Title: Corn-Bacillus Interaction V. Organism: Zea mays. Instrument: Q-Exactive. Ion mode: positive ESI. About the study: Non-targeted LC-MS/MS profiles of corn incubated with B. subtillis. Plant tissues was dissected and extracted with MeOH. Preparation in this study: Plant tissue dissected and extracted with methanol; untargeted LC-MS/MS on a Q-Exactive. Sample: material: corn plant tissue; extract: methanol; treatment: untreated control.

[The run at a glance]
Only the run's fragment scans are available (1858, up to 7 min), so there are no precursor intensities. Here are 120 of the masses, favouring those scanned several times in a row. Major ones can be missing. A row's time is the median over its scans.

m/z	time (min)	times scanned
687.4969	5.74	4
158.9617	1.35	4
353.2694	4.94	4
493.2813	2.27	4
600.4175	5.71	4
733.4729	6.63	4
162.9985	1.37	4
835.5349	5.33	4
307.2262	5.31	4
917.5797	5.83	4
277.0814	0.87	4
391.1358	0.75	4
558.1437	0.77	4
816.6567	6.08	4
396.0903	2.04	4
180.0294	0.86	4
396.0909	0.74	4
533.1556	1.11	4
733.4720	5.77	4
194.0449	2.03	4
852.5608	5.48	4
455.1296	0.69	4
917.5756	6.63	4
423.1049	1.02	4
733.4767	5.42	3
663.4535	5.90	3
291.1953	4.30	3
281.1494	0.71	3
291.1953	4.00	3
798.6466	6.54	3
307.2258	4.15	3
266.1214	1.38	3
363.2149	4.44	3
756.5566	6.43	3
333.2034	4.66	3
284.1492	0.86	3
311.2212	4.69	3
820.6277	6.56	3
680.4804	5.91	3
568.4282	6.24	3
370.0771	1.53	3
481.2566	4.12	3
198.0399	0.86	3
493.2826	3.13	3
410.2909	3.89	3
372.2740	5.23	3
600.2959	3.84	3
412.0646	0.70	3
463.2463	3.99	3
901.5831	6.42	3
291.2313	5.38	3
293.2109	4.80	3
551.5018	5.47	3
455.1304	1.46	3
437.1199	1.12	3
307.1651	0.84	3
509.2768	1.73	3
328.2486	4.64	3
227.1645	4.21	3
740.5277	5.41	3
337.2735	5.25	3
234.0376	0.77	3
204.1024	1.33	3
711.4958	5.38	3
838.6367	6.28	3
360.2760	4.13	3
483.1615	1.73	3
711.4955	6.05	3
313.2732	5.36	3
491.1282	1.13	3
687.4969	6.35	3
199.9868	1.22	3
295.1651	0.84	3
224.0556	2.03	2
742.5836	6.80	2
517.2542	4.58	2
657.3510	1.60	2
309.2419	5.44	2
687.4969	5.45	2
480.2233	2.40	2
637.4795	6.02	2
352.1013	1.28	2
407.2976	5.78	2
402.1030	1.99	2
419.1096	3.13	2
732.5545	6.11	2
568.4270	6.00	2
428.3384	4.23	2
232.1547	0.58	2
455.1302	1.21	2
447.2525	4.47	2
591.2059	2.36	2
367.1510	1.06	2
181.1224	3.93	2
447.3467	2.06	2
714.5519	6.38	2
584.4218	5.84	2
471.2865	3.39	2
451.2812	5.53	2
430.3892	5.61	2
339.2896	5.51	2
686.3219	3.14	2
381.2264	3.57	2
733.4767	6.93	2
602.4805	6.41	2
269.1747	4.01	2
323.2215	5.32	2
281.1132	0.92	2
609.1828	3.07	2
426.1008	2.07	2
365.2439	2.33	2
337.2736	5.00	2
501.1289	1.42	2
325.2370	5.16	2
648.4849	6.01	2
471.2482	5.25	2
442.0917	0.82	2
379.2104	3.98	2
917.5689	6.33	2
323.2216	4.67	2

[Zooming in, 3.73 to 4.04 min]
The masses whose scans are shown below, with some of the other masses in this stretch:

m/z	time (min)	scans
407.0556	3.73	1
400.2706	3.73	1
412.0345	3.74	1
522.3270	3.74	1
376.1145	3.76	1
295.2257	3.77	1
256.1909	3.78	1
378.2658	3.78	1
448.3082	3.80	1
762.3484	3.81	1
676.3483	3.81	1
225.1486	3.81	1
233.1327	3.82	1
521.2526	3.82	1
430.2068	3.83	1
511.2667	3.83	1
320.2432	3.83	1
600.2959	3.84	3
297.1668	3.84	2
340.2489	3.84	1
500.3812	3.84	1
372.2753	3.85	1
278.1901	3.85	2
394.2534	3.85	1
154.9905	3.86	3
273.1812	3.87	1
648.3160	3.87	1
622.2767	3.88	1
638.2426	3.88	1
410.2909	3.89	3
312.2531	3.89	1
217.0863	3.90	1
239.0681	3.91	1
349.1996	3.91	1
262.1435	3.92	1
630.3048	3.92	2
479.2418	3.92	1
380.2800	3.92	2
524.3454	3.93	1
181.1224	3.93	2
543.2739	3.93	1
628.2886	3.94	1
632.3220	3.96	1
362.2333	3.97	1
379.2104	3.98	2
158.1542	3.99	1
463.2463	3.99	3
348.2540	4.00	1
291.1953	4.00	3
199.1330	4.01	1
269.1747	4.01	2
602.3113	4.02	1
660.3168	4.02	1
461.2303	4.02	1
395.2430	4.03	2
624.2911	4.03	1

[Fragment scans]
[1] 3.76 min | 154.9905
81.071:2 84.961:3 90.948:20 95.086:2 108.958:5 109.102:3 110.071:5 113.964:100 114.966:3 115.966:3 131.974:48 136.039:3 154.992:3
Likely inorganic or metal-containing ion. Estimated probability 0.80.

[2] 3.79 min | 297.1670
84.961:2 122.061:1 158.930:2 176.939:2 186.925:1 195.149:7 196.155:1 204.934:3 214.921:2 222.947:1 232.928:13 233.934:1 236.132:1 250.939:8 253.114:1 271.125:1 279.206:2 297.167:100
Likely inorganic or metal-containing ion. Estimated probability 0.80.

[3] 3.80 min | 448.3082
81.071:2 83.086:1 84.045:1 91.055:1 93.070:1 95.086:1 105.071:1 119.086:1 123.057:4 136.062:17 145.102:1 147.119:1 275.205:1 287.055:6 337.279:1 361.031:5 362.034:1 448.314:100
Fragments with one fitting formula: 119.086 C9H11+, 95.086 C7H11+, 93.070 C7H9+, 91.055 C7H7+, 84.045 C4H6NO+, 83.086 C6H11+, 81.071 C6H9+.

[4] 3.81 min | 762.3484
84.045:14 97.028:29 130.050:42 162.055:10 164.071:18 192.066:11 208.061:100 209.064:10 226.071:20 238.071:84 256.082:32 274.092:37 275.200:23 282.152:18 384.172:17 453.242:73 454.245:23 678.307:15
Fragments with one fitting formula: 130.050 C5H8NO3+, 84.045 C4H6NO+.

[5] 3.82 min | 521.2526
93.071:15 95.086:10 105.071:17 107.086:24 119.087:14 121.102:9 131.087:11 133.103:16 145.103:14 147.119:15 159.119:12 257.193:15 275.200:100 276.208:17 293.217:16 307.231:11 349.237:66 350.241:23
Ion C24H42O10P+, likely [M+H]+ of C24H41O10P; structure open. A better scan would help confirm this. Estimated probability 0.77.
Peaks: 93.071: C7H9+ | 95.086: C7H11+ | 107.086: C8H11+ | 121.102: C9H13+ | 275.200: C18H27O2+ | 276.208: C18H28O2+• | 349.237: C21H33O4+ (loss of C3H9O6P)

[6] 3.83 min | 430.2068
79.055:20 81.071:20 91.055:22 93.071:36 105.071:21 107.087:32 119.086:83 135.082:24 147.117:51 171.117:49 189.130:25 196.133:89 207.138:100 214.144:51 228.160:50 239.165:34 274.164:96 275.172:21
Ion formula probably C20H32NO9+. Estimated probability 0.83.
Peaks: 79.055: C6H7+ | 81.071: C6H9+ | 91.055: C7H7+ | 93.071: C7H9+ | 105.071: C8H9+ | 119.086: C9H11+ | 147.117: C11H15+ | 171.117: C13H15+ | 196.133: C11H18NO2+ | 207.138: C13H19O2+ | 214.144: C11H20NO3+ | 228.160: C12H22NO3+ | 239.165: C14H23O3+ (loss of C6H9NO6) | 274.164: C13H24NO5+ (loss of C7H8O4)

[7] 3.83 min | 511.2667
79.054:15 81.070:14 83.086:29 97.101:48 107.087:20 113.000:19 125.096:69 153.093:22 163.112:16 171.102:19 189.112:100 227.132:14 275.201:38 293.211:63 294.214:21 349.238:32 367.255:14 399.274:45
Fragments with one fitting formula: 97.101 C7H13+, 83.086 C6H11+, 81.070 C6H9+, 79.054 C6H7+.

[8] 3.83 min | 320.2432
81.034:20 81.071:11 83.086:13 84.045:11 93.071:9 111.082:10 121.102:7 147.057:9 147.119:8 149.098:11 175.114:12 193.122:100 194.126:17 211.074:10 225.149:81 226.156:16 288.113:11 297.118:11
Ion formula probably C16H34NO5+. This spectrum alone may not be enough to confirm it. Much of the strong signal is not assigned to this ion.

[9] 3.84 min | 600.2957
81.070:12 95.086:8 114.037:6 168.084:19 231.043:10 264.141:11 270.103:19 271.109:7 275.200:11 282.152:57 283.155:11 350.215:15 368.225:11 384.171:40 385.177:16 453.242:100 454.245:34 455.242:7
Ion formula probably C28H46N3O9S+. A better scan would help confirm this. Estimated probability 0.70.
Peaks: 81.070: C6H9+ | 95.086: C7H11+ | 114.037: C5H8NS+ | 168.084: C9H14NS+ | 264.141: C15H22NOS+ | 270.103: C18H12N3+ | 275.200: C18H27O2+ | 282.152: C15H24NO2S+ | 350.215: C20H32NO2S+ | 368.225: C20H34NO3S+ | 384.171: C18H28N2O5S+• | 453.242: C23H37N2O5S+ (loss of C5H9NO4)

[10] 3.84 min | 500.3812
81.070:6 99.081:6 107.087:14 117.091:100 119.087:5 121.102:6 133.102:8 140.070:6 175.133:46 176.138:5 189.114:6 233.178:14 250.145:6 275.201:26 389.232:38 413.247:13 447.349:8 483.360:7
Tentatively PPG (8), CC(O)COC(C)COC(C)COC(C)COC(C)COC(C)COC(C)COC(C)CO (C24H50O9, [M+NH4]+). Estimated probability 0.63.
Peaks: 81.070: C6H9+ | 99.081: C6H11O+ | 117.091: C6H13O2+ | 121.102: C9H13+ | 133.102: C10H13+ | 175.133: C9H19O3+ | 233.178: C15H23NO+• | 250.145: C14H20NO3+ | 275.201: C18H27O2+
Candidates for C24H50O9 [M+NH4]+, with the chance of each: PPG (8), CC(O)COC(C)COC(C)COC(C)COC(C)COC(C)COC(C)COC(C)CO (0.63) | none of these (0.37)

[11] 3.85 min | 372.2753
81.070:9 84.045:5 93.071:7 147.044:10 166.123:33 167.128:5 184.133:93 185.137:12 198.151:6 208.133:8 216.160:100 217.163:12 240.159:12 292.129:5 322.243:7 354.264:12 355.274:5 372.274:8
Ion formula probably C20H38NO5+. A better scan would help confirm this. Estimated probability 0.70.
Peaks: 81.070: C6H9+ | 84.045: C4H6NO+ | 93.071: C7H9+ | 147.044: C9H7O2+ | 166.123: C10H16NO+ | 184.133: C10H18NO2+ (loss of C10H20O3) | 216.160: C11H22NO3+ (loss of C9H16O2) | 240.159: C13H22NO3+ (loss of C7H16O2) | 354.264: C20H36NO4+ (loss of H2O) | 372.274: precursor

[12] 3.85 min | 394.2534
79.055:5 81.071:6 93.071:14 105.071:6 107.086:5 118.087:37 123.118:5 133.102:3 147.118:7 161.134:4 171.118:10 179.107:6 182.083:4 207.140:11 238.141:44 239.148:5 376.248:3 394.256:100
Fragments with one fitting formula: 118.087 C5H12NO2+, 107.086 C8H11+, 105.071 C8H9+, 93.071 C7H9+, 81.071 C6H9+, 79.055 C6H7+.

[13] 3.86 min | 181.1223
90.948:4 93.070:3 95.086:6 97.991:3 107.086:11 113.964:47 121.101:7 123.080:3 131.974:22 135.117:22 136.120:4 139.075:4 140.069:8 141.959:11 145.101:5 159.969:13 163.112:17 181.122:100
Ion C11H17O2+, likely [M+H]+ of C11H16O2; structure open.

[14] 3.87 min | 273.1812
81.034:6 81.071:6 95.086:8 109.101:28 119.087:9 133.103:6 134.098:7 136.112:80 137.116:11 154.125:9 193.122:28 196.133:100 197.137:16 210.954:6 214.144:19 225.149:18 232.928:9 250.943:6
Ion C13H25N2O4+, likely [M+NH4]+ of C13H21NO4; structure open. Estimated probability 0.92.
Peaks: 81.034: C5H5O+ (loss of C8H20N2O3) | 81.071: C6H9+ (loss of C7H16N2O4) | 95.086: C7H11+ (loss of C6H14N2O4) | 109.101: C8H13+ (loss of C5H12N2O4) | 136.112: C9H14N+ (loss of C4H11NO4) | 193.122: C12H17O2+ | 196.133: C11H18NO2+ (loss of C2H7NO2) | 214.144: C11H20NO3+ (loss of C2H5NO)

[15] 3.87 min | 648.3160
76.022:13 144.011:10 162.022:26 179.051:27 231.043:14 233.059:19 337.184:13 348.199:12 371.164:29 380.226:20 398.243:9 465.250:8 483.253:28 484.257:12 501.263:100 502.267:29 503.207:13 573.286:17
Precursor loses C2H5NO2 to 573.286.

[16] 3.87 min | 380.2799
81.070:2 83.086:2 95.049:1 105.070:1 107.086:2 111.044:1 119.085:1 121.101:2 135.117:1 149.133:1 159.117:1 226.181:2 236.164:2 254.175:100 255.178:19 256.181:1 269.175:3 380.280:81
Ion formula probably C22H38NO4+. Estimated probability 0.63.
Peaks: 254.175: C14H24NO3+ (loss of C8H14O) | 380.280: precursor

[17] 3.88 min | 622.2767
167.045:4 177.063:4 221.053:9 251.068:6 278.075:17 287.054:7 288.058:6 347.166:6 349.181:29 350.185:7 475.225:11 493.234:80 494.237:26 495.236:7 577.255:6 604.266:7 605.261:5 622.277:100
Precursor loses C5H7NO3 to 493.234. Tentative formulas, best first: C33H40N3O9+ 0.13.

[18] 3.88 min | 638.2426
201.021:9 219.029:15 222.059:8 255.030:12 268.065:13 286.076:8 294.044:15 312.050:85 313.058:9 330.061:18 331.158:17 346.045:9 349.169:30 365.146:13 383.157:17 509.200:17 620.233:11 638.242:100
Precursor loses H2O to 620.233, C5H7NO3 to 509.200. Tentative formulas, best first: C23H45NO17P+ 0.43.

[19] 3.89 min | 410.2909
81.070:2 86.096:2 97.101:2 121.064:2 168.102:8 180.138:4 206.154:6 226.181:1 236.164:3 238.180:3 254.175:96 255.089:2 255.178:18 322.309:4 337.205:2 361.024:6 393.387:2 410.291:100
Ion formula probably C23H40NO5+. A better scan would help confirm this. Estimated probability 0.75.
Peaks: 168.102: C9H14NO2+ | 180.138: C11H18NO+ | 206.154: C13H20NO+ | 254.175: C14H24NO3+ (loss of C9H16O2) | 322.309: C21H40NO+ (loss of C2O4) | 410.291: precursor

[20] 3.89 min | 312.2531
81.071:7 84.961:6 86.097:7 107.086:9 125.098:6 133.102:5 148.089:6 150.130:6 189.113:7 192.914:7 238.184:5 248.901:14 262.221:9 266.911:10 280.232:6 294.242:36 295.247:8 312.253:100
Ion formula C18H34NO3+; adduct and structure open.

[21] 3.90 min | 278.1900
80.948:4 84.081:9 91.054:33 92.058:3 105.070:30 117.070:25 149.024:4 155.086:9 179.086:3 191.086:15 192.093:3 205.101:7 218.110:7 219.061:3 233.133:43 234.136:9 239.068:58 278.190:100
Ion formula C20H24N+; adduct and structure open. Estimated probability 1.00. Class: Dibenzocycloheptenes.
Peaks: 84.081: C5H10N+ (loss of C15H14) | 91.054: C7H7+ (loss of C13H17N) | 105.070: C8H9+ (loss of C12H15N) | 117.070: C9H9+ (loss of C11H15N) | 155.086: C12H11+ (loss of C8H13N) | 179.086: C14H11+ (loss of C6H13N) | 191.086: C15H11+ (loss of C5H13N) | 205.101: C16H13+ (loss of C4H11N) | 218.110: C17H14+• | 233.133: C18H17+ (loss of C2H7N) | 278.190: precursor

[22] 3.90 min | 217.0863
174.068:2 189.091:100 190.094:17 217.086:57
Ion formula probably C13H13O3+. Estimated probability 0.63.
Peaks: 189.091: C12H13O2+ (loss of CO) | 217.086: precursor

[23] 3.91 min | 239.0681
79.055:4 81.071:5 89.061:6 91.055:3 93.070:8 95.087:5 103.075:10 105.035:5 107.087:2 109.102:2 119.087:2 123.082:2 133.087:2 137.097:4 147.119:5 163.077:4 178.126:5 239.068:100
Ion formula C13H12NaO3+; adduct and structure open. This ion alone may not settle the call.

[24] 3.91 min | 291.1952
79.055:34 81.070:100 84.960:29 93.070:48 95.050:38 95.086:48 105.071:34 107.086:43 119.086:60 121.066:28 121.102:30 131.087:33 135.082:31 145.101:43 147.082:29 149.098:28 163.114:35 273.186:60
Precursor loses H2O to 273.186. Tentative formulas, best first: C18H27O3+ 0.86. Assuming C18H27O3+: fragments: 273.186 C18H25O2+, 145.101 C11H13+, 119.086 C9H11+, 107.086 C8H11+, 95.086 C7H11+, 95.050 C6H7O+, 93.070 C7H9+, 81.070 C6H9+, 79.055 C6H7+.

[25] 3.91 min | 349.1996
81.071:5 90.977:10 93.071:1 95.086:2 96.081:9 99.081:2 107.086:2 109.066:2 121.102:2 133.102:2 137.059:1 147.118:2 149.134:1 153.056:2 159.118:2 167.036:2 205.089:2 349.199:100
Ion formula probably C20H29O5+. A better scan would help confirm this.

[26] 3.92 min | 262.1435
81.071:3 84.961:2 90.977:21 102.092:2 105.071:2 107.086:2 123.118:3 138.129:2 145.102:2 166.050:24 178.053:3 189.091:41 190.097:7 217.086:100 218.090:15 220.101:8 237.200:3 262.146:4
Ion C15H20NO3+, likely [M+H]+ of C15H19NO3; structure open. Estimated probability 0.78.
Peaks: 166.050: C8H8NO3+ (loss of C7H12) | 189.091: C12H13O2+ (loss of C3H7NO) | 217.086: C13H13O3+ (loss of C2H7N) | 262.146: precursor
Candidates for C15H19NO3 [M+H]+, with the chance of each: CCc1c(C)c2ccc(O)c(CN(C)C)c2oc1=O (0.19) | Cc1c(C)c2cc(CN(C)C)c(O)c(C)c2oc1=O (0.13) | CCc1cc(=O)oc2cc(C)c(CN(C)C)c(O)c12 (0.04) | CCc1cc(=O)oc2c(C)c(O)c(CN(C)C)cc12 (0.03) | none of these (0.61)

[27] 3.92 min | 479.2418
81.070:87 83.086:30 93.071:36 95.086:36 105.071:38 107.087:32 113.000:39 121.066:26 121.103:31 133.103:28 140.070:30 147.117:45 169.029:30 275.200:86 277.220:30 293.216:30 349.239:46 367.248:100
Fragments with one fitting formula: 147.117 C11H15+, 95.086 C7H11+, 93.071 C7H9+, 83.086 C6H11+, 81.070 C6H9+.

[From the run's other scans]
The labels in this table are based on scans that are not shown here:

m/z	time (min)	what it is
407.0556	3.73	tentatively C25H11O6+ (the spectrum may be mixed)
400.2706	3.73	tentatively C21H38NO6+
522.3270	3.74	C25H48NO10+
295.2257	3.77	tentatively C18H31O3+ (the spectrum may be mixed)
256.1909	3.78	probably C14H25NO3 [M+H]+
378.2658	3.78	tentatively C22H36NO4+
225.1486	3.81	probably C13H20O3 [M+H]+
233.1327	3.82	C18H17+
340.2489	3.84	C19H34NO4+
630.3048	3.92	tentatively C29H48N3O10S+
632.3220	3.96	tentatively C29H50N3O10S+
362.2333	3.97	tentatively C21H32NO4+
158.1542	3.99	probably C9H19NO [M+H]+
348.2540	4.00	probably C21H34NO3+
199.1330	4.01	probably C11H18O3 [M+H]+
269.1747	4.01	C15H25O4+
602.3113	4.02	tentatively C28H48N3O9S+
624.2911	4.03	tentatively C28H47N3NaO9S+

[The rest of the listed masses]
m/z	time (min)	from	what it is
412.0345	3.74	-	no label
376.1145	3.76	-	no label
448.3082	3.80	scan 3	no label
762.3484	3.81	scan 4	no label
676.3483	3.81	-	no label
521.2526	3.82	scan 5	probably C24H41O10P [M+H]+
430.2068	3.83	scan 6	tentatively C20H32NO9+
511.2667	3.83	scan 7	no label
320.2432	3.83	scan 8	tentatively C16H34NO5+ (the spectrum may be mixed)
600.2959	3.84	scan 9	tentatively C28H46N3O9S+
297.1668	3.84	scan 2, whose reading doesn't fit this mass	no label
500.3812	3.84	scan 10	tentatively PPG (8), C24H50O9 [M+NH4]+, usually a lab contaminant
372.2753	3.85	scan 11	tentatively C20H38NO5+
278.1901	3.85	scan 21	C20H24N+
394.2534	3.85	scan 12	no label
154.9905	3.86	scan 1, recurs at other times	probably an inorganic or metal-containing ion (perhaps background, or a peak's tail)
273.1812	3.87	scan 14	probably C13H21NO4 [M+NH4]+
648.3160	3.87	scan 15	no label
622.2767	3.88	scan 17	no label
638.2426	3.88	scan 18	no label
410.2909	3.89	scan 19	tentatively C23H40NO5+
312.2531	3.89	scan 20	probably C18H34NO3+
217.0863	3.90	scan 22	tentatively C13H13O3+
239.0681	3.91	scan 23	probably C13H12NaO3+
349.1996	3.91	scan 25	tentatively C20H29O5+
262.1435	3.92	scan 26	probably C15H19NO3 [M+H]+
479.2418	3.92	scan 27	no label
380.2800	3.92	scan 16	tentatively C22H38NO4+
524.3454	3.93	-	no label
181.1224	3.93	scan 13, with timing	probably [M+H-H2O]+ of the molecule that gives 199.1330 (C11H18O3)
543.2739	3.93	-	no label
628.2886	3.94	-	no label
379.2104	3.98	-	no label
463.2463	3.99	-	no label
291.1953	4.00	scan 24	no label
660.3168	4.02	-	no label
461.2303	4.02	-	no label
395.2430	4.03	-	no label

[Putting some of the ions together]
- At 4.01 min, 2 masses probably come from one molecule, C11H18O3: 199.1330 [M+H]+ and 181.1224 [M+H-H2O]+.